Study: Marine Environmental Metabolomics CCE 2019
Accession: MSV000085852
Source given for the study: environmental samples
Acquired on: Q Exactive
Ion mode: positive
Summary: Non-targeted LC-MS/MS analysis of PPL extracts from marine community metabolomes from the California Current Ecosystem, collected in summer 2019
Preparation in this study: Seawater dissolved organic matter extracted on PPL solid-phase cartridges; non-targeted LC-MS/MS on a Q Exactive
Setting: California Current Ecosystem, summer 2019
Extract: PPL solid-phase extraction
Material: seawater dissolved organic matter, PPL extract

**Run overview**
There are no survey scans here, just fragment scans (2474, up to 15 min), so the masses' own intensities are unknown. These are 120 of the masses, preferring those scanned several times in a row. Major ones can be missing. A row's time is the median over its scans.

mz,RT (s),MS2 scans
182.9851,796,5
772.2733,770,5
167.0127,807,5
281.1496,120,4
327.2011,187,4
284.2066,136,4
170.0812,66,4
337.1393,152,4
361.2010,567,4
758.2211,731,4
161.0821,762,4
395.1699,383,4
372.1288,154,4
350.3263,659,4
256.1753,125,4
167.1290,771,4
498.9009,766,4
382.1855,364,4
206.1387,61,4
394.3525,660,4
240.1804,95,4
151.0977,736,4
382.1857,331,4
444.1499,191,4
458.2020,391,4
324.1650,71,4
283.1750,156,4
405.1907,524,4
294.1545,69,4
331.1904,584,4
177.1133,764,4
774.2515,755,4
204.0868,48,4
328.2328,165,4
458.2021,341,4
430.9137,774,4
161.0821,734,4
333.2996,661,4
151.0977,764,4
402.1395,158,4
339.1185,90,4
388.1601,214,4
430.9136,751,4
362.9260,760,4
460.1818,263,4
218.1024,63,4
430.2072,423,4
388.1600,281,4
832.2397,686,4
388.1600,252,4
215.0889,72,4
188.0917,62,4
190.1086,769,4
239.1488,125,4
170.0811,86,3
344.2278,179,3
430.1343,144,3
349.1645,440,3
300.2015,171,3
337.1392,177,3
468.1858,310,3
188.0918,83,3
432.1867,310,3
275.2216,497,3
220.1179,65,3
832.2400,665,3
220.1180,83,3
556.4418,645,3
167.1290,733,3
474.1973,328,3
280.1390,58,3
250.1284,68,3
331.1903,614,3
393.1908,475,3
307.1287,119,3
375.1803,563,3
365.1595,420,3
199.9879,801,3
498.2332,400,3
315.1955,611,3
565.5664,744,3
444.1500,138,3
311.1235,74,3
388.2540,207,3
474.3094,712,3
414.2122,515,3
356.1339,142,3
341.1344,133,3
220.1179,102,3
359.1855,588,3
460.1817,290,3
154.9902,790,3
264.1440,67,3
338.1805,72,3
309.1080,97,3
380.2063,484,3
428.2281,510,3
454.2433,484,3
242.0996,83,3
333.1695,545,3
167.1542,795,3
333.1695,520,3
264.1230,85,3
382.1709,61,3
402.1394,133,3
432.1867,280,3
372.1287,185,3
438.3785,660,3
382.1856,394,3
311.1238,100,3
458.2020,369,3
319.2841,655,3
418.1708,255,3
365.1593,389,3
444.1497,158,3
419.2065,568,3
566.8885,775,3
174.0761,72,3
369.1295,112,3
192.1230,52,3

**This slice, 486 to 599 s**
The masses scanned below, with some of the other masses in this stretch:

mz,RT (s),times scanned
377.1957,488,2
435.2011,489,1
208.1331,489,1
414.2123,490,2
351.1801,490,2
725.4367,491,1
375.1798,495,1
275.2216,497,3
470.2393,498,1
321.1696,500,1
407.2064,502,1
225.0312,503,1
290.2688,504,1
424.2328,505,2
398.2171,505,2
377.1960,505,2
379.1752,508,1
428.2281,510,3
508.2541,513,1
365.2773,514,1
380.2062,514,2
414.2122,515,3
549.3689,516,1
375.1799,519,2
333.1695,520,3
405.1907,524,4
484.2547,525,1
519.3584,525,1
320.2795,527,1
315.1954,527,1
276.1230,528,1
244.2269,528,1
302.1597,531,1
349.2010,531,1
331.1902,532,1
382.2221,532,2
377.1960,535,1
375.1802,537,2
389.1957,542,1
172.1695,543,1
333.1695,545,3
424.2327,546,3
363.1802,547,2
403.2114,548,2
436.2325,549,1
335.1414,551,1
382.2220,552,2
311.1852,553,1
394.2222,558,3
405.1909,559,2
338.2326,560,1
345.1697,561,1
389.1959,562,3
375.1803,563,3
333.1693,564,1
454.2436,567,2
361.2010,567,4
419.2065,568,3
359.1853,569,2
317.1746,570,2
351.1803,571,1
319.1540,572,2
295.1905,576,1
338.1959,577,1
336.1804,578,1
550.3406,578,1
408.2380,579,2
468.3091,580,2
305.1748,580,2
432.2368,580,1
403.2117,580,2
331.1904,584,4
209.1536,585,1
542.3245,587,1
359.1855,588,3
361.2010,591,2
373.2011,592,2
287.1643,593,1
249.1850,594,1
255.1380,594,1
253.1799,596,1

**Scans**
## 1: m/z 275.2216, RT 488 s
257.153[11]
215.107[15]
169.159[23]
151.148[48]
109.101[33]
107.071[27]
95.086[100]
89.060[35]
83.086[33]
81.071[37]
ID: C15H31O4+; most likely C15H30O4 as [M+H]+. No structure assigned. (p = 0.92).
Fragment ions: m/z 81.071 C6H9+; m/z 83.086 C6H11+; m/z 95.086 C7H11+; m/z 107.071 C4H11O3+; m/z 109.101 C8H13+; m/z 151.148 C11H19+; m/z 169.159 C11H21O+

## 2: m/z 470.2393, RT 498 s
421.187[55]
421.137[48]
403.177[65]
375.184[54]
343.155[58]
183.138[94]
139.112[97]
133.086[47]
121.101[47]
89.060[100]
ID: C23H36NO9+; most likely C23H32O9 as [M+NH4]+. No structure assigned. A better scan would help confirm this. (p = 0.87).
Fragment ions: m/z 89.060 C4H9O2+; m/z 121.101 C9H13+; m/z 133.086 C6H13O3+; m/z 139.112 C9H15O+; m/z 183.138 C11H19O2+; m/z 343.155 C20H23O5+; m/z 403.177 C22H27O7+; m/z 421.187 C22H29O8+

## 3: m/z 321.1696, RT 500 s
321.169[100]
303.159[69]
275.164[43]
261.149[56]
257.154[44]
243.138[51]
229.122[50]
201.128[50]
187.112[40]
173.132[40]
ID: C18H25O5+; most likely C18H24O5 as [M+H]+. No structure assigned. (p = 0.83).
Fragment ions: m/z 173.132 C13H17+; m/z 187.112 C13H15O+; m/z 201.128 C14H17O+; m/z 229.122 C15H17O2+; m/z 243.138 C16H19O2+; m/z 257.154 C17H21O2+; m/z 261.149 C16H21O3+; m/z 275.164 C17H23O3+; m/z 321.169 precursor

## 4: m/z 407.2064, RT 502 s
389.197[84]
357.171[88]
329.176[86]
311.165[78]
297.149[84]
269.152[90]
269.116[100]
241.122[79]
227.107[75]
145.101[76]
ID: C22H31O7+; most likely C22H30O7 as [M+H]+. No structure assigned. (p = 0.91).
Fragment ions: m/z 145.101 C11H13+; m/z 227.107 C15H15O2+; m/z 241.122 C16H17O2+; m/z 297.149 C19H21O3+; m/z 311.165 C20H23O3+; m/z 329.176 C20H25O4+; m/z 357.171 C21H25O5+; m/z 389.197 C22H29O6+

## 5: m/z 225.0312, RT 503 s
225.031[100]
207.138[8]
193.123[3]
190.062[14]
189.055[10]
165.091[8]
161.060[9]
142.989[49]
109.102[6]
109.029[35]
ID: C11H10ClO3+; most likely C11H9ClO3 as [M+H]+. No structure assigned. (p = 0.95).
Fragment ions: m/z 109.029 C6H5O2+; m/z 142.989 C6H4ClO2+; m/z 161.060 C10H9O2+; m/z 189.055 C11H9O3+; m/z 190.062 C11H10O3+•; m/z 225.031 precursor

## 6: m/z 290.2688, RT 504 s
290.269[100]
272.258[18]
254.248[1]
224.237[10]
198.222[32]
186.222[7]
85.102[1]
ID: Tentatively 2-(dodecylamino)-2-(hydroxymethyl)propane-1,3-diol, CCCCCCCCCCCCNC(CO)(CO)CO or a related isomer (C16H35NO3, [M+H]+). (p = 0.66). Likely class: Organonitrogen compounds.
Fragment ions: m/z 186.222 C12H28N+; m/z 198.222 C13H28N+; m/z 224.237 C15H30N+; m/z 254.248 C16H32NO+; m/z 272.258 C16H34NO2+; m/z 290.269 precursor

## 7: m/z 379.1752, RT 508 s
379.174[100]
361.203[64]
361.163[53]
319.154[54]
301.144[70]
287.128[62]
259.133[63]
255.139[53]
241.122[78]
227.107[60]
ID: C20H27O7+; most likely C20H26O7 as [M+H]+. No structure assigned. (p = 0.88).
Fragment ions: m/z 227.107 C15H15O2+; m/z 241.122 C16H17O2+; m/z 255.139 C17H19O2+; m/z 259.133 C16H19O3+; m/z 287.128 C17H19O4+; m/z 301.144 C18H21O4+; m/z 319.154 C18H23O5+; m/z 379.174 precursor

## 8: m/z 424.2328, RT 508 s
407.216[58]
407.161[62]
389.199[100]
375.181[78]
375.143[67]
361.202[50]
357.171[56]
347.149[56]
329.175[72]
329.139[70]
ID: Appears at about the same time as scan 4, and the two masses fit one molecule, C22H30O7, as [M+H]+ there and [M+NH4]+ here. The ion is then C22H34NO7+.
Fragment ions: m/z 329.139 C19H21O5+; m/z 329.175 C20H25O4+; m/z 347.149 C19H23O6+; m/z 357.171 C21H25O5+; m/z 361.202 C21H29O5+; m/z 375.181 C21H27O6+

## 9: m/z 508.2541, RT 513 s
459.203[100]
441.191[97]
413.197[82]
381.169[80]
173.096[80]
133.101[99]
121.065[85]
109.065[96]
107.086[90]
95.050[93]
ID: Ion formula probably C26H38NO9+. (p = 0.65).
Fragment ions: m/z 95.050 C6H7O+; m/z 107.086 C8H11+; m/z 109.065 C7H9O+; m/z 121.065 C8H9O+; m/z 133.101 C10H13+; m/z 173.096 C12H13O+; m/z 413.197 C24H29O6+; m/z 441.191 C25H29O7+; m/z 459.203 C25H31O8+

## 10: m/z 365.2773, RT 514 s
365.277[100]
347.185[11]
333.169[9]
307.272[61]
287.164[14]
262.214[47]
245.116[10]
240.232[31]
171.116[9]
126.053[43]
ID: Tentatively Lauramidopropyl betaine, CCCCCCCCCCCC(=O)NCCC[N+](C)(C)CC(=O)[O-] or a related isomer (C19H38N2O3, [M+Na]+).

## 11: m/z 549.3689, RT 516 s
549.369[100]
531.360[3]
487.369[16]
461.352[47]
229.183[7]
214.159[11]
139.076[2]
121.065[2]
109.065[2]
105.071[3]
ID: Candidate ion formulas, none certain: C34H49N2O4+ 0.83. Assuming C34H49N2O4+: assigned ions: 531.360 C34H47N2O3+, 487.369 C33H47N2O+, 461.352 C31H45N2O+, 214.159 C15H20N+, 139.076 C8H11O2+, 121.065 C8H9O+, 109.065 C7H9O+, 105.071 C8H9+. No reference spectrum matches.

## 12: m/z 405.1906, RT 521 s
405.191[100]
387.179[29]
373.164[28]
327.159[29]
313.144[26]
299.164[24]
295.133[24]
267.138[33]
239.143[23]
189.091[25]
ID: Tentatively COC(=O)C1CC(OC)C(=O)C2C1(C)CCC1C(=O)OC(c3ccoc3)CC12C or a related isomer (C22H28O7, [M+H]+). (p = 0.51).
Ranked candidates for C22H28O7 [M+H]+: 42% COC(=O)C1CC(OC)C(=O)C2C1(C)CCC1C(=O)OC(c3ccoc3)CC12C; 6% COC(=O)C1CC(OC(C)=O)C(=O)C2C3CC(c4ccoc4)OCC3CCC12C; 5% COC(=O)C1=CCCC2C1(C(=O)OC)CCC(C)C21CC(c2ccoc2)OC1O (in silico); 47% not listed
Fragment ions: m/z 189.091 C12H13O2+; m/z 239.143 C17H19O+; m/z 267.138 C18H19O2+; m/z 295.133 C19H19O3+; m/z 299.164 C19H23O3+; m/z 313.144 C19H21O4+; m/z 327.159 C20H23O4+; m/z 405.191 precursor

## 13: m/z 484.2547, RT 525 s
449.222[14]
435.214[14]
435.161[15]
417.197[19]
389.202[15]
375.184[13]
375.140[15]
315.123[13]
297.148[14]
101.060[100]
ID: The ion is C24H38NO9+. A better scan would help confirm this.

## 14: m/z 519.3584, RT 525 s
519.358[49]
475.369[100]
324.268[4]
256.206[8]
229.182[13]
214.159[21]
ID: C33H47N2O3+; most likely C33H46N2O3 as [M+H]+. No structure assigned. (p = 0.70).
Fragment ions: m/z 214.159 C15H20N+; m/z 229.182 C16H23N+•; m/z 256.206 C18H26N+; m/z 324.268 C23H34N+; m/z 475.369 C32H47N2O+; m/z 519.358 precursor

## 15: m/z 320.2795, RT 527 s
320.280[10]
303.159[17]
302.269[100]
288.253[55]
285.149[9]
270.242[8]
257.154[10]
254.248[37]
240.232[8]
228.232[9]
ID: C17H38NO4+; most likely C17H37NO4 as [M+H]+. No structure assigned. (p = 0.96).
Fragment ions: m/z 228.232 C14H30NO+; m/z 254.248 C16H32NO+; m/z 288.253 C16H34NO3+; m/z 302.269 C17H36NO3+; m/z 320.280 precursor

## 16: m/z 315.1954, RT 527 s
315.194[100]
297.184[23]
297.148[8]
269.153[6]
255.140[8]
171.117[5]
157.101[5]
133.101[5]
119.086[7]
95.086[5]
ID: Low-mass fragments fit 133.101 C10H13+, 119.086 C9H11+, 95.086 C7H11+. No confident formula. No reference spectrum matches.

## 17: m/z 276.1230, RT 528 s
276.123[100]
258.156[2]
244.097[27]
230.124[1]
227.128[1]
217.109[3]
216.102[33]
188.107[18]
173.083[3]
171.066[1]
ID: The ion is C15H18NO4+. (p = 1.00).
Fragment ions: m/z 171.066 C8H11O4+; m/z 188.107 C12H14NO+; m/z 216.102 C13H14NO2+; m/z 244.097 C14H14NO3+; m/z 276.123 precursor

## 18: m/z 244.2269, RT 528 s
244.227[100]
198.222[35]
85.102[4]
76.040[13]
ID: Tentatively 2-(dodecylamino)acetic acid, CCCCCCCCCCCCNCC(=O)O or a related isomer (C14H29NO2, [M+H]+). (p = 0.63). Likely class: Carboxylic acids and derivatives.
Fragment ions: m/z 76.040 C2H6NO2+; m/z 85.102 C6H13+; m/z 198.222 C13H28N+; m/z 244.227 precursor

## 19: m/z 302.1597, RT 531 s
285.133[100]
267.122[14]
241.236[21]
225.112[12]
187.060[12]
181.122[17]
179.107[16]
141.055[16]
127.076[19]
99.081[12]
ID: C14H24NO6+; most likely C14H20O6 as [M+NH4]+. No structure assigned.

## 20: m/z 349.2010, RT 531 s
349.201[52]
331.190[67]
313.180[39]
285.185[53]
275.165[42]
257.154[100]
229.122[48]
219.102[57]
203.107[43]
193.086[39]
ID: C20H29O5+; most likely C20H28O5 as [M+H]+. No structure assigned. (p = 0.87).
Fragment ions: m/z 193.086 C11H13O3+; m/z 203.107 C13H15O2+; m/z 219.102 C13H15O3+; m/z 229.122 C15H17O2+; m/z 257.154 C17H21O2+; m/z 275.165 C17H23O3+; m/z 285.185 C19H25O2+; m/z 313.180 C20H25O3+; m/z 349.201 precursor

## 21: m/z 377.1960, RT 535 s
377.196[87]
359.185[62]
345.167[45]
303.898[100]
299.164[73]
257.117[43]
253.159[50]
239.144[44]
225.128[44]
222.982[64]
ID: C21H29O6+; most likely C21H28O6 as [M+H]+. No structure assigned. (p = 0.93).
Fragment ions: m/z 225.128 C16H17O+; m/z 239.144 C17H19O+; m/z 253.159 C18H21O+; m/z 257.117 C16H17O3+; m/z 299.164 C19H23O3+; m/z 359.185 C21H27O5+; m/z 377.196 precursor

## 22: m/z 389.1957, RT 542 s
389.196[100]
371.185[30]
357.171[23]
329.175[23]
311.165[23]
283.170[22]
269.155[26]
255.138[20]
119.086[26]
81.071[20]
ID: C22H29O6+; most likely C22H28O6 as [M+H]+. No structure assigned. (p = 0.84).
Ranked candidates for C22H28O6 [M+H]+: 38% Quassin, COC1=CC(C)C2CC3OC(=O)CC4C(C)=C(OC)C(=O)C(C2(C)C1=O)C34C; 3% COC1=CC(C)C2CC3OC(=O)C=C4C(C)C5OCOC5C(C43C)C2(C)C1=O; 59% not listed
Fragment ions: m/z 81.071 C6H9+; m/z 119.086 C9H11+; m/z 255.138 C17H19O2+; m/z 269.155 C18H21O2+; m/z 283.170 C19H23O2+; m/z 311.165 C20H23O3+; m/z 329.175 C20H25O4+; m/z 357.171 C21H25O5+; m/z 389.196 precursor

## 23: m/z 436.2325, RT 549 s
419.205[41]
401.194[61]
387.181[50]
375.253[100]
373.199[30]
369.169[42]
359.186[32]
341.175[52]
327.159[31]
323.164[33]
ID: C23H34NO7+; most likely C23H30O7 as [M+NH4]+. No structure assigned. (p = 0.96).
Fragment ions: m/z 327.159 C20H23O4+; m/z 341.175 C21H25O4+; m/z 359.186 C21H27O5+; m/z 387.181 C22H27O6+

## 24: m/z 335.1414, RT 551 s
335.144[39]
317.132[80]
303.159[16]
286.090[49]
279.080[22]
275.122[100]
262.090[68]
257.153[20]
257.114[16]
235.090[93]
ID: Neutral losses: H2O to 317.132, C4H8 to 279.080, C2H4O2 to 275.122. Candidate ion formulas, none certain: C17H23N2O3S+ 0.18. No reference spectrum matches.

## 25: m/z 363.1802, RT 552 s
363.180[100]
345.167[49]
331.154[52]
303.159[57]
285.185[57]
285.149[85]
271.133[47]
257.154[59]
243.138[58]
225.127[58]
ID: C20H27O6+; most likely C20H26O6 as [M+H]+. No structure assigned. (p = 0.88).
Fragment ions: m/z 225.127 C16H17O+; m/z 257.154 C17H21O2+; m/z 271.133 C17H19O3+; m/z 285.149 C18H21O3+; m/z 285.185 C19H25O2+; m/z 303.159 C18H23O4+; m/z 331.154 C19H23O5+; m/z 363.180 precursor

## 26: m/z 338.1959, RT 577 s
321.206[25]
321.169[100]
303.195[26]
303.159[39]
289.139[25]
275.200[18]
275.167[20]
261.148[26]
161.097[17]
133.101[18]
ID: C18H28NO5+; most likely C18H24O5 as [M+NH4]+. No structure assigned.

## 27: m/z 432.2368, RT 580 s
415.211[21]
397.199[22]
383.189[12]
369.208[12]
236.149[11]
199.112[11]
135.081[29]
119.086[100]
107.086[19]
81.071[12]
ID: Ion formula probably C24H34NO6+. This ion alone may not settle the call. (p = 0.72).
Fragment ions: m/z 81.071 C6H9+; m/z 107.086 C8H11+; m/z 119.086 C9H11+; m/z 135.081 C9H11O+; m/z 199.112 C14H15O+; m/z 236.149 C10H22NO5+; m/z 369.208 C23H29O4+

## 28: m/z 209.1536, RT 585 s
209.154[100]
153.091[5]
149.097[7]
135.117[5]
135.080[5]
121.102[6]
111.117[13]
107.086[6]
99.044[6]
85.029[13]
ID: The ion is C13H21O2+. A better scan would help confirm this. (p = 0.98).
Fragment ions: m/z 85.029 C4H5O2+; m/z 99.044 C5H7O2+; m/z 107.086 C8H11+; m/z 111.117 C8H15+; m/z 121.102 C9H13+; m/z 135.080 C9H11O+; m/z 135.117 C10H15+; m/z 149.097 C10H13O+; m/z 153.091 C9H13O2+; m/z 209.154 precursor

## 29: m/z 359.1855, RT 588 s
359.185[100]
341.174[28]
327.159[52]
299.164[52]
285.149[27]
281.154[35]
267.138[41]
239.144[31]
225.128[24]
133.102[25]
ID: The ion is C21H27O5+. (p = 1.00).
Fragment ions: m/z 133.102 C10H13+; m/z 225.128 C16H17O+; m/z 239.144 C17H19O+; m/z 267.138 C18H19O2+; m/z 281.154 C19H21O2+; m/z 285.149 C18H21O3+; m/z 299.164 C19H23O3+; m/z 327.159 C20H23O4+; m/z 359.185 precursor

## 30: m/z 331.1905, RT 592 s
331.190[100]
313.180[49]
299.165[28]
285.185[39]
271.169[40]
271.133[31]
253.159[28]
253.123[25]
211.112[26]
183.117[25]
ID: The ion is C20H27O4+. (p = 1.00).
Fragment ions: m/z 183.117 C14H15+; m/z 211.112 C15H15O+; m/z 253.123 C17H17O2+; m/z 253.159 C18H21O+; m/z 271.133 C17H19O3+; m/z 271.169 C18H23O2+; m/z 285.185 C19H25O2+; m/z 299.165 C19H23O3+; m/z 313.180 C20H25O3+; m/z 331.190 precursor

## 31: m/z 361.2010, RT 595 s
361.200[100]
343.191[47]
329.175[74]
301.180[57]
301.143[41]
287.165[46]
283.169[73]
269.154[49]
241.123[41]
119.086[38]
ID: The ion is C21H29O5+. (p = 1.00).
Fragment ions: m/z 119.086 C9H11+; m/z 241.123 C16H17O2+; m/z 269.154 C18H21O2+; m/z 283.169 C19H23O2+; m/z 287.165 C18H23O3+; m/z 301.143 C18H21O4+; m/z 301.180 C19H25O3+; m/z 329.175 C20H25O4+; m/z 343.191 C21H27O4+; m/z 361.200 precursor

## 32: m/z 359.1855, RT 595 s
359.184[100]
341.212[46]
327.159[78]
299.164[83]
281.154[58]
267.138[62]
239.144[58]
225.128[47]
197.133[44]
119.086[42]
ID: The ion is C21H27O5+. (p = 1.00).
Fragment ions: m/z 119.086 C9H11+; m/z 197.133 C15H17+; m/z 225.128 C16H17O+; m/z 239.144 C17H19O+; m/z 267.138 C18H19O2+; m/z 281.154 C19H21O2+; m/z 299.164 C19H23O3+; m/z 327.159 C20H23O4+; m/z 359.184 precursor

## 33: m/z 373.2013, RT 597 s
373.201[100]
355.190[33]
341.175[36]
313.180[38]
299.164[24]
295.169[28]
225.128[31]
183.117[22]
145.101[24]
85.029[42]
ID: The ion is C22H29O5+. (p = 1.00).
Fragment ions: m/z 85.029 C4H5O2+; m/z 145.101 C11H13+; m/z 183.117 C14H15+; m/z 225.128 C16H17O+; m/z 295.169 C20H23O2+; m/z 299.164 C19H23O3+; m/z 313.180 C20H25O3+; m/z 341.175 C21H25O4+; m/z 355.190 C22H27O4+; m/z 373.201 precursor

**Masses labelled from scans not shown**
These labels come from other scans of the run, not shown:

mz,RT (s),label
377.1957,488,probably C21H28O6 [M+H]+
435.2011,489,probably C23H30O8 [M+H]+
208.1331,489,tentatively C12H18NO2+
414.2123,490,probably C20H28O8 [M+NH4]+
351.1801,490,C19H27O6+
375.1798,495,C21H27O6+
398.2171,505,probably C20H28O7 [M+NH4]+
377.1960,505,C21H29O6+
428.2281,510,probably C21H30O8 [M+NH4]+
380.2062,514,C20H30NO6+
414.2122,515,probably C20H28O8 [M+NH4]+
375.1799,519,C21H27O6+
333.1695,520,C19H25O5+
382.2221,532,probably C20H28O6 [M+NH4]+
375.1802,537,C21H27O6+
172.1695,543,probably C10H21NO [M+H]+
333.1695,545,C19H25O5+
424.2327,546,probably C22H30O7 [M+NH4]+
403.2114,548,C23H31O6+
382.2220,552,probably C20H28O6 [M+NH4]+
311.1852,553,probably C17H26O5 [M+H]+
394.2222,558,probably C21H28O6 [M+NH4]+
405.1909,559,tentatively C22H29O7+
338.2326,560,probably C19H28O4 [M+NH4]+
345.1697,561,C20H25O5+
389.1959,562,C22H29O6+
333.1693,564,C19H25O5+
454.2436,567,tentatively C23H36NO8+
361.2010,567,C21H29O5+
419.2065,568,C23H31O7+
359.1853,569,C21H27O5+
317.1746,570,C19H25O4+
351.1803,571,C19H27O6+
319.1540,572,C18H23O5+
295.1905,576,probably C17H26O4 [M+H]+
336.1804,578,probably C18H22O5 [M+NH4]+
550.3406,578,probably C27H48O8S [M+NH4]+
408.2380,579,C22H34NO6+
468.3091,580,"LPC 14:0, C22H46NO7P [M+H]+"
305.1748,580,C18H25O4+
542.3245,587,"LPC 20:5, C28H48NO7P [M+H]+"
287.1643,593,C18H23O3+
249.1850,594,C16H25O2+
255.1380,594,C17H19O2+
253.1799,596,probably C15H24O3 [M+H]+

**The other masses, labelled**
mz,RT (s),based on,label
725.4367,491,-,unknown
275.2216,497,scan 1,probably C15H30O4 [M+H]+
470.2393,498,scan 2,probably C23H32O9 [M+NH4]+
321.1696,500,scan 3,probably C18H24O5 [M+H]+
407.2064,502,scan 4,probably C22H30O7 [M+H]+
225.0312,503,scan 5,probably C11H9ClO3 [M+H]+
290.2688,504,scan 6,"tentatively 2-(dodecylamino)-2-(hydroxymethyl)propane-1,3-diol or an isomer, C16H35NO3 [M+H]+, usually a lab contaminant"
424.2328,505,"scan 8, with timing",probably [M+NH4]+ of the molecule that gives 407.2064 (C22H30O7)
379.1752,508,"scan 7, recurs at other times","probably C20H26O7 [M+H]+ (perhaps background, or a peak's tail)"
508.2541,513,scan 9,tentatively C26H38NO9+
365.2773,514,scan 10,"tentatively Lauramidopropyl betaine or an isomer, C19H38N2O3 [M+Na]+, usually a lab contaminant"
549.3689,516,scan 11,unknown
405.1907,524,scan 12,"tentatively COC(=O)C1CC(OC)C(=O)C2C1(C)CCC1C(=O)OC(c3ccoc3)CC12C or an isomer, C22H28O7 [M+H]+"
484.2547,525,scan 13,probably C24H38NO9+
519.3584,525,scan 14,probably C33H46N2O3 [M+H]+
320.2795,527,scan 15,probably C17H37NO4 [M+H]+
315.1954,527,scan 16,unknown
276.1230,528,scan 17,C15H18NO4+
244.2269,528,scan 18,"tentatively 2-(dodecylamino)acetic acid or an isomer, C14H29NO2 [M+H]+, usually a lab contaminant"
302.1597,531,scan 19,probably C14H20O6 [M+NH4]+
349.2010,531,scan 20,probably C20H28O5 [M+H]+
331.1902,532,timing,probably [M+H-H2O]+ of the molecule that gives 349.2010 (C20H28O5)
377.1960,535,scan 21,probably C21H28O6 [M+H]+
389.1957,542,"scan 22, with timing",probably [M+H-H2O]+ of the molecule that gives 424.2327 (C22H30O7)
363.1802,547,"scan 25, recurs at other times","probably C20H26O6 [M+H]+ (perhaps background, or a peak's tail)"
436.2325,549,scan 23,probably C23H30O7 [M+NH4]+
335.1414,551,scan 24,unknown
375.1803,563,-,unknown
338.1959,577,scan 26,probably C18H24O5 [M+NH4]+
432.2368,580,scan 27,tentatively C24H34NO6+
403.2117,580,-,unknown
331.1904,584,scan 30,C20H27O4+
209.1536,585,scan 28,probably C13H21O2+
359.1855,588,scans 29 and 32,C21H27O5+
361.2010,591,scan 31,C21H29O5+
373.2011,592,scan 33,C22H29O5+

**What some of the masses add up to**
- At 502 s, 2 masses probably come from one molecule, C22H30O7: 407.2064 [M+H]+ and 424.2328 [M+NH4]+.
- At 531 s, 2 masses probably come from one molecule, C20H28O5: 349.2010 [M+H]+ and 331.1902 [M+H-H2O]+.
- At 546 s, 2 masses probably come from one molecule, C22H30O7: 424.2327 [M+NH4]+ and 389.1957 [M+H-H2O]+.